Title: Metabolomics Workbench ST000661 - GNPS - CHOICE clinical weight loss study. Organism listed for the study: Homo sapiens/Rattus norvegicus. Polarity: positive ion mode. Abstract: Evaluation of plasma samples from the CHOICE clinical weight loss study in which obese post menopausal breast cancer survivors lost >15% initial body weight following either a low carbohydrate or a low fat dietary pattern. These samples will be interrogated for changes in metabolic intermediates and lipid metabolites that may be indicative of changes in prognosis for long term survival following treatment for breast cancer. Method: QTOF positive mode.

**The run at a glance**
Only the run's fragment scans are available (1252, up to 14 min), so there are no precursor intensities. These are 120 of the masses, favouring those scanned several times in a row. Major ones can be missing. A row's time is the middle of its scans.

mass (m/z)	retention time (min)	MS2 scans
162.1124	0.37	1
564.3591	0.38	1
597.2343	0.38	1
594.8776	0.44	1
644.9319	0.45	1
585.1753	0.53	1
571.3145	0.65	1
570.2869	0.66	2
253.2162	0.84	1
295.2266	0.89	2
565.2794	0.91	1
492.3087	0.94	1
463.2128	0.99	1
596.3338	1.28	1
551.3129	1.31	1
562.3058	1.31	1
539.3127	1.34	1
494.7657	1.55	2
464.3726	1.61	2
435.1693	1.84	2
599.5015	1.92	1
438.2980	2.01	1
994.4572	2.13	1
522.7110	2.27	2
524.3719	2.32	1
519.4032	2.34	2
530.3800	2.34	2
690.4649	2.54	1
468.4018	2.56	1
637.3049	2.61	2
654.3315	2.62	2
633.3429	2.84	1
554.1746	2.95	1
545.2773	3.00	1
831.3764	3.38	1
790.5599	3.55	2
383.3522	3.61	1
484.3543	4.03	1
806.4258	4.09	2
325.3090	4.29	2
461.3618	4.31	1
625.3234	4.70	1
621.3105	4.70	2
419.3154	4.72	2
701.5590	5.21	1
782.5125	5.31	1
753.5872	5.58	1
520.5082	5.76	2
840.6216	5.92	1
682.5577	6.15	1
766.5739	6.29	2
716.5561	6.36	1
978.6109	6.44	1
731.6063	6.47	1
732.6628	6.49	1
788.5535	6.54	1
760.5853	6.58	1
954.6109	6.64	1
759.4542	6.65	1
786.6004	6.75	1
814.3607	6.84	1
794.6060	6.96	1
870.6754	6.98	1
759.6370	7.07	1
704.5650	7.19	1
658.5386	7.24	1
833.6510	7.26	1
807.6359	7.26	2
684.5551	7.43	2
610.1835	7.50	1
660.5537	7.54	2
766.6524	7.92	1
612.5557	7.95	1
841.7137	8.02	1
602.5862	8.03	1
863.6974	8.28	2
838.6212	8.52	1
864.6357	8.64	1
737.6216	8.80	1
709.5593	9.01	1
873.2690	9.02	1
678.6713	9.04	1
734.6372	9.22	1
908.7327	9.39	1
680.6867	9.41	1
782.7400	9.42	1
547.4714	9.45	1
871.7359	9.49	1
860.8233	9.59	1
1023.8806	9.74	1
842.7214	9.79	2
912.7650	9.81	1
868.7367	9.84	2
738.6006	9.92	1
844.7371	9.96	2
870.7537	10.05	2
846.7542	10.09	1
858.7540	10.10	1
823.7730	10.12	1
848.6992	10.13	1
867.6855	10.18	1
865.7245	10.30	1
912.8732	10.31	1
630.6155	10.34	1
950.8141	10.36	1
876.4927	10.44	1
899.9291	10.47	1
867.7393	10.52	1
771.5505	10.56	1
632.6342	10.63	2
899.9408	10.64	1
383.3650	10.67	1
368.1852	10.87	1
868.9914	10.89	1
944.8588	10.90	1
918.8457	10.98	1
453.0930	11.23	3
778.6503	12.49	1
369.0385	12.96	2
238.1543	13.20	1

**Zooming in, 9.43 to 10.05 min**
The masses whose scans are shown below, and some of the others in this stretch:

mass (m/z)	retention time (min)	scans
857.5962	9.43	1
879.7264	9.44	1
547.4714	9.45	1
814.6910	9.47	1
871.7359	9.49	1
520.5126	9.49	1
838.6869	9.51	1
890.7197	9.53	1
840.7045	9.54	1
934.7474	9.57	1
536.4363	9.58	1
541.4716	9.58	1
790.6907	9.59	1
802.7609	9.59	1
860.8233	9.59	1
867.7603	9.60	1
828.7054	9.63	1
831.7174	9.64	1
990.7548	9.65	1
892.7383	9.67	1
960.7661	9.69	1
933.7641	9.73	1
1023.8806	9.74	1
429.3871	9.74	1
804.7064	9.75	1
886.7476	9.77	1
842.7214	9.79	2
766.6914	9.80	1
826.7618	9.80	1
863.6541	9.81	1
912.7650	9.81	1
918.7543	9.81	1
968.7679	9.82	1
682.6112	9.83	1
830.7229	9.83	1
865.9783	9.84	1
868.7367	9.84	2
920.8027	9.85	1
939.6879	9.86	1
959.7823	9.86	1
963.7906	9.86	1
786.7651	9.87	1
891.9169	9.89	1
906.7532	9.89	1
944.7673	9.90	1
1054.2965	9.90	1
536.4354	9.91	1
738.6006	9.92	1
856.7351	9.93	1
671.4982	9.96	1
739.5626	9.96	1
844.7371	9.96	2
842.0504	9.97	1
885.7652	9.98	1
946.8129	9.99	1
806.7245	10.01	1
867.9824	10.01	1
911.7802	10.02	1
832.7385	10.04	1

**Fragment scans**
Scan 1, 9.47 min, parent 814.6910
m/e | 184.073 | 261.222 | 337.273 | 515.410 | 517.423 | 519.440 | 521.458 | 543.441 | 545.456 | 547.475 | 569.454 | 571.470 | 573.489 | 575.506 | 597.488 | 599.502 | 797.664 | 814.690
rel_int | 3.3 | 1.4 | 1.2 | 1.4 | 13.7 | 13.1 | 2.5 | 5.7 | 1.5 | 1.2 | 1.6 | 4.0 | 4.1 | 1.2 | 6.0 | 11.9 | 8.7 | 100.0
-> Level 3: TG 48:5 | C51H88O6 | [M+NH4]+. Sum composition; the individual chains are not resolved.
Peaks: m/z 261.222 C18H29O+ | m/z 337.273 C21H37O3+ | m/z 515.410 C33H55O4+ | m/z 517.423 C33H57O4+ | m/z 519.440 C33H59O4+ | m/z 521.458 C33H61O4+ | m/z 543.441 C35H59O4+ | m/z 545.456 C35H61O4+ | m/z 569.454 C37H61O4+ | m/z 571.470 C37H63O4+ | m/z 573.489 C37H65O4+ | m/z 597.488 C39H65O4+ | m/z 599.502 C39H67O4+ | m/z 797.664 C51H89O6+ loss of NH3 | m/z 814.690 C51H92NO6+ precursor

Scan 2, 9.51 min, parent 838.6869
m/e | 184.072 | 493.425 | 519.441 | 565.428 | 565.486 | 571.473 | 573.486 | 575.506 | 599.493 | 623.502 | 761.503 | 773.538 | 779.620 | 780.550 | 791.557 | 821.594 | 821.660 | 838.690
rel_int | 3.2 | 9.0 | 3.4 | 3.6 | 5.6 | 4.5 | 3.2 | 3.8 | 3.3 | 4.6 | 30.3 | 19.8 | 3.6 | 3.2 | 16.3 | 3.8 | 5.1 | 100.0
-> Lipid: TG 50:7 (C53H88O6, [M+NH4]+).
Peaks: m/z 493.425 C31H57O4+ | m/z 519.441 C33H59O4+ | m/z 565.486 C38H63NO2+• | m/z 571.473 C37H63O4+ | m/z 573.486 C37H65O4+ | m/z 599.493 C38H65NO4+• | m/z 623.502 C41H67O4+ | m/z 779.620 C50H83O6+ loss of C3H9N | m/z 838.690 C53H92NO6+ precursor

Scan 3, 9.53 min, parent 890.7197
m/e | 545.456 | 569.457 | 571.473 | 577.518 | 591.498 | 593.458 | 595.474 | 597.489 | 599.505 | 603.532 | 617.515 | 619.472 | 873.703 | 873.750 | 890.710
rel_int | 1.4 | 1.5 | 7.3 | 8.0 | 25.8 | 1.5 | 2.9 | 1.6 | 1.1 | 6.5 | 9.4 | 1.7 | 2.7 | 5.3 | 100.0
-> Best formula C57H92O6 as [M+NH4]+; not identified further.
Peaks: m/z 545.456 C35H61O4+ | m/z 569.457 C37H61O4+ | m/z 571.473 C37H63O4+ | m/z 577.518 C37H69O4+ | m/z 591.498 C37H67O5+ | m/z 593.458 C39H61O4+ | m/z 595.474 C39H63O4+ | m/z 597.489 C39H65O4+ | m/z 599.505 C39H67O4+ | m/z 603.532 C39H71O4+ | m/z 617.515 C39H69O5+ | m/z 619.472 C41H63O4+

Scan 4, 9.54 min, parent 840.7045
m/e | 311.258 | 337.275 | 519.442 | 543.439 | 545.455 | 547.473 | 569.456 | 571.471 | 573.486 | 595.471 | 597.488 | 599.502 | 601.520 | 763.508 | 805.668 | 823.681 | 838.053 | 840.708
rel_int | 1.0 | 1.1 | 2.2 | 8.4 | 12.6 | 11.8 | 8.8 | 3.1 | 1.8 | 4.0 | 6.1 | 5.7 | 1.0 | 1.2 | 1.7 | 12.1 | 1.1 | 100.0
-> triacylglycerol; TG 50:6; C53H90O6; [M+NH4]+.
Peaks: m/z 311.258 C19H35O3+ | m/z 337.275 C21H37O3+ | m/z 519.442 C33H59O4+ | m/z 543.439 C35H59O4+ | m/z 545.455 C35H61O4+ | m/z 547.473 C35H63O4+ | m/z 569.456 C37H61O4+ | m/z 571.471 C37H63O4+ | m/z 573.486 C37H65O4+ | m/z 595.471 C39H63O4+ | m/z 597.488 C39H65O4+ | m/z 599.502 C39H67O4+ | m/z 601.520 C39H69O4+ | m/z 805.668 C53H89O5+ loss of H2O + NH3 | m/z 823.681 C53H91O6+ loss of NH3 | m/z 840.708 C53H94NO6+ precursor

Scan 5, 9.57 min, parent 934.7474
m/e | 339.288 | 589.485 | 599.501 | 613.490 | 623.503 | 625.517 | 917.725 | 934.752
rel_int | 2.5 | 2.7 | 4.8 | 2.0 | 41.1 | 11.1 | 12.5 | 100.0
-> Ion C59H100NO7+, likely [M+NH4]+ of C59H96O7; structure open. Estimated probability 0.87. Likely class: Glycerolipids.
Peaks: m/z 339.288 C21H39O3+ | m/z 599.501 C39H67O4+ | m/z 623.503 C41H67O4+ | m/z 625.517 C41H69O4+ | m/z 917.725 C59H97O7+ loss of NH3 | m/z 934.752 C59H100NO7+ precursor

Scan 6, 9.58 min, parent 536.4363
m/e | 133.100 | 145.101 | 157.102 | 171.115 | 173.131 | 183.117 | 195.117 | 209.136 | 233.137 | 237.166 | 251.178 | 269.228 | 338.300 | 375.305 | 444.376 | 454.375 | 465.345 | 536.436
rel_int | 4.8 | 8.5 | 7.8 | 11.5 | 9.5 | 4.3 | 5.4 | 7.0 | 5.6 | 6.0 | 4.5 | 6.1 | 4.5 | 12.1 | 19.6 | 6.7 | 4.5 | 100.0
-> Fragments with one fitting formula: 157.102 C12H13+, 145.101 C11H13+.

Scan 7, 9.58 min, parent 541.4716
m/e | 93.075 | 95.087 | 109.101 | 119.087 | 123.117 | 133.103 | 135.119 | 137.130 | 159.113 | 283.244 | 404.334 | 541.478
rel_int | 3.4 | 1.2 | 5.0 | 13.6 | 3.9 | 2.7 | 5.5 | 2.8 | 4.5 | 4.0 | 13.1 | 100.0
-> Fragments with one fitting formula: 159.113 C7H15N2O2+, 123.117 C9H15+, 109.101 C8H13+.

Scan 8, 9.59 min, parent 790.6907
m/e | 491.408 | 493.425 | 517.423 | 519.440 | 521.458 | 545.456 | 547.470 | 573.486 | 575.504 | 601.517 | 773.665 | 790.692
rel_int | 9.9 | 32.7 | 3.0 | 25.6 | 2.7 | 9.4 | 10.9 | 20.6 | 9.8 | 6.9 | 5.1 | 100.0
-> Lipid: TG 46:3 (C49H88O6, [M+NH4]+).
Peaks: m/z 491.408 C31H55O4+ | m/z 493.425 C31H57O4+ | m/z 517.423 C33H57O4+ | m/z 519.440 C33H59O4+ | m/z 521.458 C33H61O4+ | m/z 545.456 C35H61O4+ | m/z 547.470 C35H63O4+ | m/z 573.486 C37H65O4+ | m/z 575.504 C37H67O4+ | m/z 601.517 C39H69O4+ | m/z 773.665 C49H89O6+ loss of NH3 | m/z 790.692 C49H92NO6+ precursor

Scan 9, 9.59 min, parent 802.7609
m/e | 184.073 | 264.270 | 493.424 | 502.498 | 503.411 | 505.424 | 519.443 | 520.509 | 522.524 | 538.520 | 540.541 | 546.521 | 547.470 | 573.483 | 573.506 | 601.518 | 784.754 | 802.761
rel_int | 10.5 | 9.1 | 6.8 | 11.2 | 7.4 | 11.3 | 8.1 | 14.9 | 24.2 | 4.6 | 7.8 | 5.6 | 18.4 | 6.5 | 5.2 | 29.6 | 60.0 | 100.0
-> Ion C52H100NO4+, likely [M+H]+ of C52H99NO4; structure open. A better scan would help confirm this. Estimated probability 0.71.
Peaks: m/z 493.424 C31H57O4+ | m/z 502.498 C34H64NO+ | m/z 505.424 C32H57O4+ | m/z 519.443 C33H59O4+ | m/z 520.509 C34H66NO2+ | m/z 522.524 C34H68NO2+ | m/z 538.520 C34H68NO3+ | m/z 547.470 C35H63O4+ | m/z 784.754 C52H98NO3+ loss of H2O | m/z 802.761 C52H100NO4+ precursor
Candidates for C52H99NO4 [M+H]+, with the chance of each: CCCCCCCCC=CCCCCCCCC(=O)OCC(NC(=O)CCCCCCCCCCCCCCC)C(O)C=CCCCCCCCCCCCCC 0.23 | CCCCCCCCC=CCCCCCCCC(=O)NC(COC(=O)CCCCCCCCCCCCCCC)C(O)C=CCCCCCCCCCCCCC 0.04 | other 0.73

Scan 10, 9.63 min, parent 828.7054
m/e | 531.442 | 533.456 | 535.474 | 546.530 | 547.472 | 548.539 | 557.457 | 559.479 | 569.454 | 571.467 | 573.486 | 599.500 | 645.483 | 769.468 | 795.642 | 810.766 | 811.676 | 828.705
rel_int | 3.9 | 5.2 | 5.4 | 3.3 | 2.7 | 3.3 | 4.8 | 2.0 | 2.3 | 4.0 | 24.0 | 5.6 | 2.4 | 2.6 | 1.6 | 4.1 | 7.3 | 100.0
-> [M+NH4]+ of TG 49:5, C52H90O6 (rule-based lipid annotation). Only the total of carbons and double bonds is known.
Peaks: m/z 531.442 C34H59O4+ | m/z 533.456 C34H61O4+ | m/z 535.474 C34H63O4+ | m/z 547.472 C35H63O4+ | m/z 548.539 C36H70NO2+ | m/z 557.457 C36H61O4+ | m/z 569.454 C37H61O4+ | m/z 573.486 C37H65O4+ | m/z 828.705 C52H94NO6+ precursor

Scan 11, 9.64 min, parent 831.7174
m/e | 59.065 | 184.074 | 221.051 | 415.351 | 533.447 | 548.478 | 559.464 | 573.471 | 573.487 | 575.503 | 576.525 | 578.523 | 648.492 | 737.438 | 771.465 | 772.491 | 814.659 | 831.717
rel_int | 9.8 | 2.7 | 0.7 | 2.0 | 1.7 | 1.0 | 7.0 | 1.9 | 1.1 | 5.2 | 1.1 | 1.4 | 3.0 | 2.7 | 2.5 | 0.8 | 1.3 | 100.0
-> Tentative composition C51H95N2O6+. Another ion of the same compound would help confirm this.

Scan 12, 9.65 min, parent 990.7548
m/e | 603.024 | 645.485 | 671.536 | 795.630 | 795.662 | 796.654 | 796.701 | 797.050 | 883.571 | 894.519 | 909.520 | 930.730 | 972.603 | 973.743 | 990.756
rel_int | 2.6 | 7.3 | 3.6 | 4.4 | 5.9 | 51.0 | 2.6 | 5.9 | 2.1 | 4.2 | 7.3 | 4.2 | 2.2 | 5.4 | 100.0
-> Tentative composition C65H100NO6+.
Peaks: m/z 645.485 C43H65O4+ | m/z 671.536 C46H71O3+ | m/z 795.630 C54H83O4+ | m/z 795.662 C55H87O3+ | m/z 930.730 C63H96NO4+ loss of C2H4O2 | m/z 990.756 C65H100NO6+ precursor

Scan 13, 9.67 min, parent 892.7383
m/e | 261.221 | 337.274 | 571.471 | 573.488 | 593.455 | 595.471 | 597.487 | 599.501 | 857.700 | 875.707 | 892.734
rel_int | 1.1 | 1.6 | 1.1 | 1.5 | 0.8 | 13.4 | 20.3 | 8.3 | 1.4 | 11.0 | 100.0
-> Lipid: TG 54:8 (C57H94O6, [M+NH4]+).
Peaks: m/z 261.221 C18H29O+ | m/z 337.274 C21H37O3+ | m/z 571.471 C37H63O4+ | m/z 573.488 C37H65O4+ | m/z 593.455 C39H61O4+ | m/z 595.471 C39H63O4+ | m/z 597.487 C39H65O4+ | m/z 599.501 C39H67O4+ | m/z 857.700 C57H93O5+ loss of H2O + NH3 | m/z 892.734 C57H98NO6+ precursor

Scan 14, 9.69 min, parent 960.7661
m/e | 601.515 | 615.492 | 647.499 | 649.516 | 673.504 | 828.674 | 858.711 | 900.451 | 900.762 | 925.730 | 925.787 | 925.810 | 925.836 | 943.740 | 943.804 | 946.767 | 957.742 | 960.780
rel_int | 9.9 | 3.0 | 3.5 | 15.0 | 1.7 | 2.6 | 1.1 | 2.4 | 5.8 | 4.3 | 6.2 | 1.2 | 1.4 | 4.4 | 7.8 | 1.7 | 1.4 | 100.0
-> Precursor loses NH3 to 943.740, H2O + NH3 to 925.730.

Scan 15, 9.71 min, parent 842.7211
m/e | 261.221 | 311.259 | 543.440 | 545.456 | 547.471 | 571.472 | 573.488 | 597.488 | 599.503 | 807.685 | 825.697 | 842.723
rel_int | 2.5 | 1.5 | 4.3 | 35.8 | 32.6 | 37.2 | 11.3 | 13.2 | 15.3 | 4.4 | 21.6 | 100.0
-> [M+NH4]+ of TG 50:5, C53H92O6 (rule-based lipid annotation).
Peaks: m/z 261.221 C18H29O+ | m/z 311.259 C19H35O3+ | m/z 543.440 C35H59O4+ | m/z 545.456 C35H61O4+ | m/z 547.471 C35H63O4+ | m/z 571.472 C37H63O4+ | m/z 573.488 C37H65O4+ | m/z 597.488 C39H65O4+ | m/z 599.503 C39H67O4+ | m/z 807.685 C53H91O5+ loss of H2O + NH3 | m/z 825.697 C53H93O6+ loss of NH3 | m/z 842.723 C53H96NO6+ precursor

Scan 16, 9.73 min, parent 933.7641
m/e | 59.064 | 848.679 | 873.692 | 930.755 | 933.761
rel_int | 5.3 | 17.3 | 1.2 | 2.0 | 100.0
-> Tentative composition C59H101N2O6+. Another ion of the same compound would help confirm this.

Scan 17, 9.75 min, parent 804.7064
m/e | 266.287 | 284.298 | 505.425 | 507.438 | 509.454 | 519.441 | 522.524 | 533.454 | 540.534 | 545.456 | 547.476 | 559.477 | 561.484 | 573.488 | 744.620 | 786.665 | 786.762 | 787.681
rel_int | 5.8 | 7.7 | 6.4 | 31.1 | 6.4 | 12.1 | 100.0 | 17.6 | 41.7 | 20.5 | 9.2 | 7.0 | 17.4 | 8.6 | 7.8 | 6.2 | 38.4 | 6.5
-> The ion is C50H94NO6+. Estimated probability 0.98. Likely class: Glycerolipids.
Peaks: m/z 505.425 C32H57O4+ | m/z 507.438 C32H59O4+ | m/z 519.441 C33H59O4+ | m/z 522.524 C34H68NO2+ | m/z 533.454 C34H61O4+ | m/z 540.534 C34H70NO3+ | m/z 545.456 C35H61O4+ | m/z 573.488 C37H65O4+ | m/z 787.681 C50H91O6+ loss of NH3

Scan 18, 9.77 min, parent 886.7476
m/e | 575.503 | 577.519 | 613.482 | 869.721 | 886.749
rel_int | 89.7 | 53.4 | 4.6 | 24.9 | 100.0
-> Tentative composition C55H100NO7+.
Peaks: m/z 575.503 C37H67O4+ | m/z 577.519 C37H69O4+ | m/z 613.482 C39H65O5+ | m/z 869.721 C55H97O7+ loss of NH3 | m/z 886.749 C55H100NO7+ precursor

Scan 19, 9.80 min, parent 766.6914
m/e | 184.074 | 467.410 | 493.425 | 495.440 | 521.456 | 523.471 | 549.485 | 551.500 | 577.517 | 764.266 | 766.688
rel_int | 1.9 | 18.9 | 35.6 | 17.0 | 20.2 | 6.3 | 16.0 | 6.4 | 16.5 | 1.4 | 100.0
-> Level 3: TG 44:1 | C47H88O6 | [M+NH4]+.
Peaks: m/z 467.410 C29H55O4+ | m/z 493.425 C31H57O4+ | m/z 495.440 C31H59O4+ | m/z 521.456 C33H61O4+ | m/z 523.471 C33H63O4+ | m/z 549.485 C35H65O4+ | m/z 577.517 C37H69O4+ | m/z 766.688 C47H92NO6+ precursor

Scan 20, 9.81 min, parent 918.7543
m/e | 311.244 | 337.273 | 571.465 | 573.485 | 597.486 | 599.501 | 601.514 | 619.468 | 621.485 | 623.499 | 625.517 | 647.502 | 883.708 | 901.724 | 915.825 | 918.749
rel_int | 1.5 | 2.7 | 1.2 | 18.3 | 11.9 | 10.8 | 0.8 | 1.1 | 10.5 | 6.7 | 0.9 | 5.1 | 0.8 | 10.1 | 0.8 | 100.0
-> triacylglycerol; TG 56:9; C59H96O6; [M+NH4]+. Sum composition; the individual chains are not resolved.
Peaks: m/z 337.273 C21H37O3+ | m/z 573.485 C37H65O4+ | m/z 597.486 C39H65O4+ | m/z 599.501 C39H67O4+ | m/z 621.485 C41H65O4+ | m/z 625.517 C41H69O4+ | m/z 647.502 C43H67O4+ | m/z 901.724 C59H97O6+ loss of NH3 | m/z 918.749 C59H100NO6+ precursor

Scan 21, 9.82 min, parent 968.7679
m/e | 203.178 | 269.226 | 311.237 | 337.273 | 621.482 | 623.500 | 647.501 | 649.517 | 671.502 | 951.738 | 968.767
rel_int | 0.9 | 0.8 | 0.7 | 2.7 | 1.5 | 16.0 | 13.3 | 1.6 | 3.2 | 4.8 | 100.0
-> [M+NH4]+ of TG 60:12, C63H98O6 (rule-based lipid annotation). Sum composition; the individual chains are not resolved.
Peaks: m/z 269.226 C20H29+ | m/z 311.237 C22H31O+ | m/z 337.273 C21H37O3+ | m/z 623.500 C41H67O4+ | m/z 647.501 C43H67O4+ | m/z 649.517 C43H69O4+ | m/z 671.502 C45H67O4+ | m/z 968.767 C63H102NO6+ precursor

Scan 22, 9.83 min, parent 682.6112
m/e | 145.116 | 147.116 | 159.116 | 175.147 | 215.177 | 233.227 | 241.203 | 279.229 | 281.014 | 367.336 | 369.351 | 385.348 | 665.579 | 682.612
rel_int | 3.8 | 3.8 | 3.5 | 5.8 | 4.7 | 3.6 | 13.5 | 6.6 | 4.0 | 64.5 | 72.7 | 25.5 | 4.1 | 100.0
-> Lipid CE 18:2;O (C45H76O3, [M+NH4]+); chains and positions are not fixed. Estimated probability 0.91.
Peaks: m/z 147.116 C11H15+ | m/z 159.116 C12H15+ | m/z 367.336 C27H43+ | m/z 369.351 C27H45+ | m/z 385.348 C27H45O+ | m/z 682.612 C45H80NO3+ precursor

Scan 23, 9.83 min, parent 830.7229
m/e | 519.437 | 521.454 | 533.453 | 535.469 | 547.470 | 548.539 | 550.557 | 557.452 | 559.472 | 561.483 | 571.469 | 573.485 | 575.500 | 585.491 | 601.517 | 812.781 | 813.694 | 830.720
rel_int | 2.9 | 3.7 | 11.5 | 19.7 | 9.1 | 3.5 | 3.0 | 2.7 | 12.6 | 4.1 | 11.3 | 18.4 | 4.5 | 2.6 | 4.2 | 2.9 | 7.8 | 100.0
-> triacylglycerol; TG 49:4; C52H92O6; [M+NH4]+.
Peaks: m/z 521.454 C33H61O4+ | m/z 547.470 C35H63O4+ | m/z 548.539 C36H70NO2+ | m/z 550.557 C36H72NO2+ | m/z 559.472 C36H63O4+ | m/z 571.469 C37H63O4+ | m/z 573.485 C37H65O4+ | m/z 601.517 C39H69O4+ | m/z 813.694 C52H93O6+ loss of NH3 | m/z 830.720 C52H96NO6+ precursor

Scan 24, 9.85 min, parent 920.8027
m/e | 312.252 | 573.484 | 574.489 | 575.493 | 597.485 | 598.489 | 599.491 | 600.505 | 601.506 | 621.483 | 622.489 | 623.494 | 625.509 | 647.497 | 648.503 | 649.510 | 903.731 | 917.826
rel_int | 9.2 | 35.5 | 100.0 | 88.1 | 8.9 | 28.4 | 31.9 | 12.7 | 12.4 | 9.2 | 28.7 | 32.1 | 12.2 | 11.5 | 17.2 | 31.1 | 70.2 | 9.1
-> Tentative composition C60H106NO5+. Another ion of the same compound would help confirm this.

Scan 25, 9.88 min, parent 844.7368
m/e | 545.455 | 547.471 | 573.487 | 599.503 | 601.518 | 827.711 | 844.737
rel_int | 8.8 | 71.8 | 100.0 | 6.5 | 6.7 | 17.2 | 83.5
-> Lipid: TG 50:4 (C53H94O6, [M+NH4]+).
Peaks: m/z 545.455 C35H61O4+ | m/z 547.471 C35H63O4+ | m/z 573.487 C37H65O4+ | m/z 599.503 C39H67O4+ | m/z 601.518 C39H69O4+ | m/z 827.711 C53H95O6+ loss of NH3 | m/z 844.737 C53H98NO6+ precursor

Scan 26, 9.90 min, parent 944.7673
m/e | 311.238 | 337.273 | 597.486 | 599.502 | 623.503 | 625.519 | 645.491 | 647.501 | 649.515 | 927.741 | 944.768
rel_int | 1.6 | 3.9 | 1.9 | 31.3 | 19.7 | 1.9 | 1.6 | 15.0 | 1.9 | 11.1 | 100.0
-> [M+NH4]+ of TG 58:10, C61H98O6 (rule-based lipid annotation). Only the total of carbons and double bonds is known.
Peaks: m/z 311.238 C22H31O+ | m/z 337.273 C21H37O3+ | m/z 597.486 C39H65O4+ | m/z 599.502 C39H67O4+ | m/z 623.503 C41H67O4+ | m/z 625.519 C41H69O4+ | m/z 647.501 C43H67O4+ | m/z 927.741 C61H99O6+ loss of NH3 | m/z 944.768 C61H102NO6+ precursor

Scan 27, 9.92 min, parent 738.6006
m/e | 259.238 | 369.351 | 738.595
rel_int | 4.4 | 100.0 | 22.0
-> Ion C47H80NO5+, likely [M+NH4]+ of C47H76O5; structure open. Estimated probability 0.92. Likely class: Steroids and steroid derivatives.
Peaks: m/z 369.351 C27H45+ | m/z 738.595 C47H80NO5+ precursor
Candidates for C47H76O5 [M+NH4]+, with the chance of each: CCCCCC(O)C=CC1C(O)CC(=O)C1CC=CCCCC(=O)OC1CCC2(C)C(=CCC3C2CCC2(C)C(C(C)CCCC(C)C)CCC32)C1 0.14 | other 0.86

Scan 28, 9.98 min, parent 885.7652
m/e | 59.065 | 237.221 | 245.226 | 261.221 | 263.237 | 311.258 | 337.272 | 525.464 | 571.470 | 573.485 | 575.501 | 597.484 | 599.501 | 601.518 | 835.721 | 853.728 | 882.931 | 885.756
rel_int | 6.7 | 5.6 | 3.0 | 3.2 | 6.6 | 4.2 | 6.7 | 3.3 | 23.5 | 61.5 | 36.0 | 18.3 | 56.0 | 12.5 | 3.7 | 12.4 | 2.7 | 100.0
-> The ion is C55H101N2O6+. Another ion of the same compound would help confirm this. Estimated probability 0.94.
Peaks: m/z 237.221 C16H29O+ | m/z 245.226 C18H29+ | m/z 261.221 C18H29O+ | m/z 263.237 C18H31O+ | m/z 311.258 C19H35O3+ | m/z 337.272 C21H37O3+ | m/z 597.484 C34H65N2O6+ | m/z 601.518 C39H69O4+ | m/z 885.756 C55H101N2O6+ precursor

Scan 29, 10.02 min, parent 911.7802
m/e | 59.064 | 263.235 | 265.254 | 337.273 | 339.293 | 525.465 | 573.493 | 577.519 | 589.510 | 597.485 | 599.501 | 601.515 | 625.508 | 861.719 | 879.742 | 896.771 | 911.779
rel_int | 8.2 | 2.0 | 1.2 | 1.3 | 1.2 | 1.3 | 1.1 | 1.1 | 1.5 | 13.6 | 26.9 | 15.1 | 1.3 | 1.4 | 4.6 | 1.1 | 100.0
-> The ion is C57H103N2O6+. Another ion of the same compound would help confirm this. Estimated probability 0.97.
Peaks: m/z 337.273 C21H37O3+ | m/z 525.465 C36H61O2+ | m/z 577.519 C37H69O4+ | m/z 601.515 C34H69N2O6+ | m/z 911.779 C57H103N2O6+ precursor

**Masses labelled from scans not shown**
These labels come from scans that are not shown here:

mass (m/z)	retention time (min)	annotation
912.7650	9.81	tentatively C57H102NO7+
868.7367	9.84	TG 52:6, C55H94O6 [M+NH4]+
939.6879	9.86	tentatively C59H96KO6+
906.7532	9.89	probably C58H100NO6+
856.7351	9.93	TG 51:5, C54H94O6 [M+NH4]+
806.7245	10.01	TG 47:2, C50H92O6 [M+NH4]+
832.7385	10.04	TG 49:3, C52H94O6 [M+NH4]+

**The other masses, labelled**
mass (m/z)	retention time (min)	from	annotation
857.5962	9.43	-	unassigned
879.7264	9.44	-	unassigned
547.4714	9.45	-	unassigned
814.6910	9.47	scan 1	TG 48:5, C51H88O6 [M+NH4]+
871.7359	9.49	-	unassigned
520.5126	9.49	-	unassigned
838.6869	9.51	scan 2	TG 50:7, C53H88O6 [M+NH4]+
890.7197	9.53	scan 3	probably C57H92O6 [M+NH4]+
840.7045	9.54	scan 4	TG 50:6, C53H90O6 [M+NH4]+
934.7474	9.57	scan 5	probably C59H96O7 [M+NH4]+
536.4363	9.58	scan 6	unassigned
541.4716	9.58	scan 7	unassigned
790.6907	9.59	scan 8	TG 46:3, C49H88O6 [M+NH4]+
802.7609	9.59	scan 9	probably C52H99NO4 [M+H]+
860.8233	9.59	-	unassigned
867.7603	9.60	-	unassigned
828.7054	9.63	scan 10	TG 49:5, C52H90O6 [M+NH4]+
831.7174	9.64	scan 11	tentatively C51H95N2O6+
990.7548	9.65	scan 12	tentatively C65H100NO6+
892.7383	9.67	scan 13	TG 54:8, C57H94O6 [M+NH4]+
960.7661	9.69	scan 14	unassigned
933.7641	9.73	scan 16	tentatively C59H101N2O6+
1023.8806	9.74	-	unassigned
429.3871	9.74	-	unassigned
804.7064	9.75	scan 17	C50H94NO6+
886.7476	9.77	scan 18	tentatively C55H100NO7+
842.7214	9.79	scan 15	TG 50:5, C53H92O6 [M+NH4]+
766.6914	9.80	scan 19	TG 44:1, C47H88O6 [M+NH4]+
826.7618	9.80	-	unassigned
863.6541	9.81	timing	probably [M+K]+ of the molecule that gives 842.7214 (TG 50:5)
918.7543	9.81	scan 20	TG 56:9, C59H96O6 [M+NH4]+
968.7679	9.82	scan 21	TG 60:12, C63H98O6 [M+NH4]+
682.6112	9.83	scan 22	CE 18:2;O, C45H76O3 [M+NH4]+
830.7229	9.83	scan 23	TG 49:4, C52H92O6 [M+NH4]+
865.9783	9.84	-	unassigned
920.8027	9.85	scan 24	tentatively C60H106NO5+
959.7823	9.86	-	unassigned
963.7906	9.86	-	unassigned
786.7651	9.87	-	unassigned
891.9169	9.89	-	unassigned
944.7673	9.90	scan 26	TG 58:10, C61H98O6 [M+NH4]+
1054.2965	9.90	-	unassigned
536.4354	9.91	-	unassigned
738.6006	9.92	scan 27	probably C47H76O5 [M+NH4]+
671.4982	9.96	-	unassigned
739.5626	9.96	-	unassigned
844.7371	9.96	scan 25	TG 50:4, C53H94O6 [M+NH4]+
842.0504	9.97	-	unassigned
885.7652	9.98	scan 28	probably C55H101N2O6+
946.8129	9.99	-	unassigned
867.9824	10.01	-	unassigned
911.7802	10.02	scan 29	probably C57H103N2O6+

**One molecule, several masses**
- At 9.79 min, 2 masses probably come from one molecule, TG 50:5 (C53H92O6): 842.7214 [M+NH4]+ and 863.6541 [M+K]+.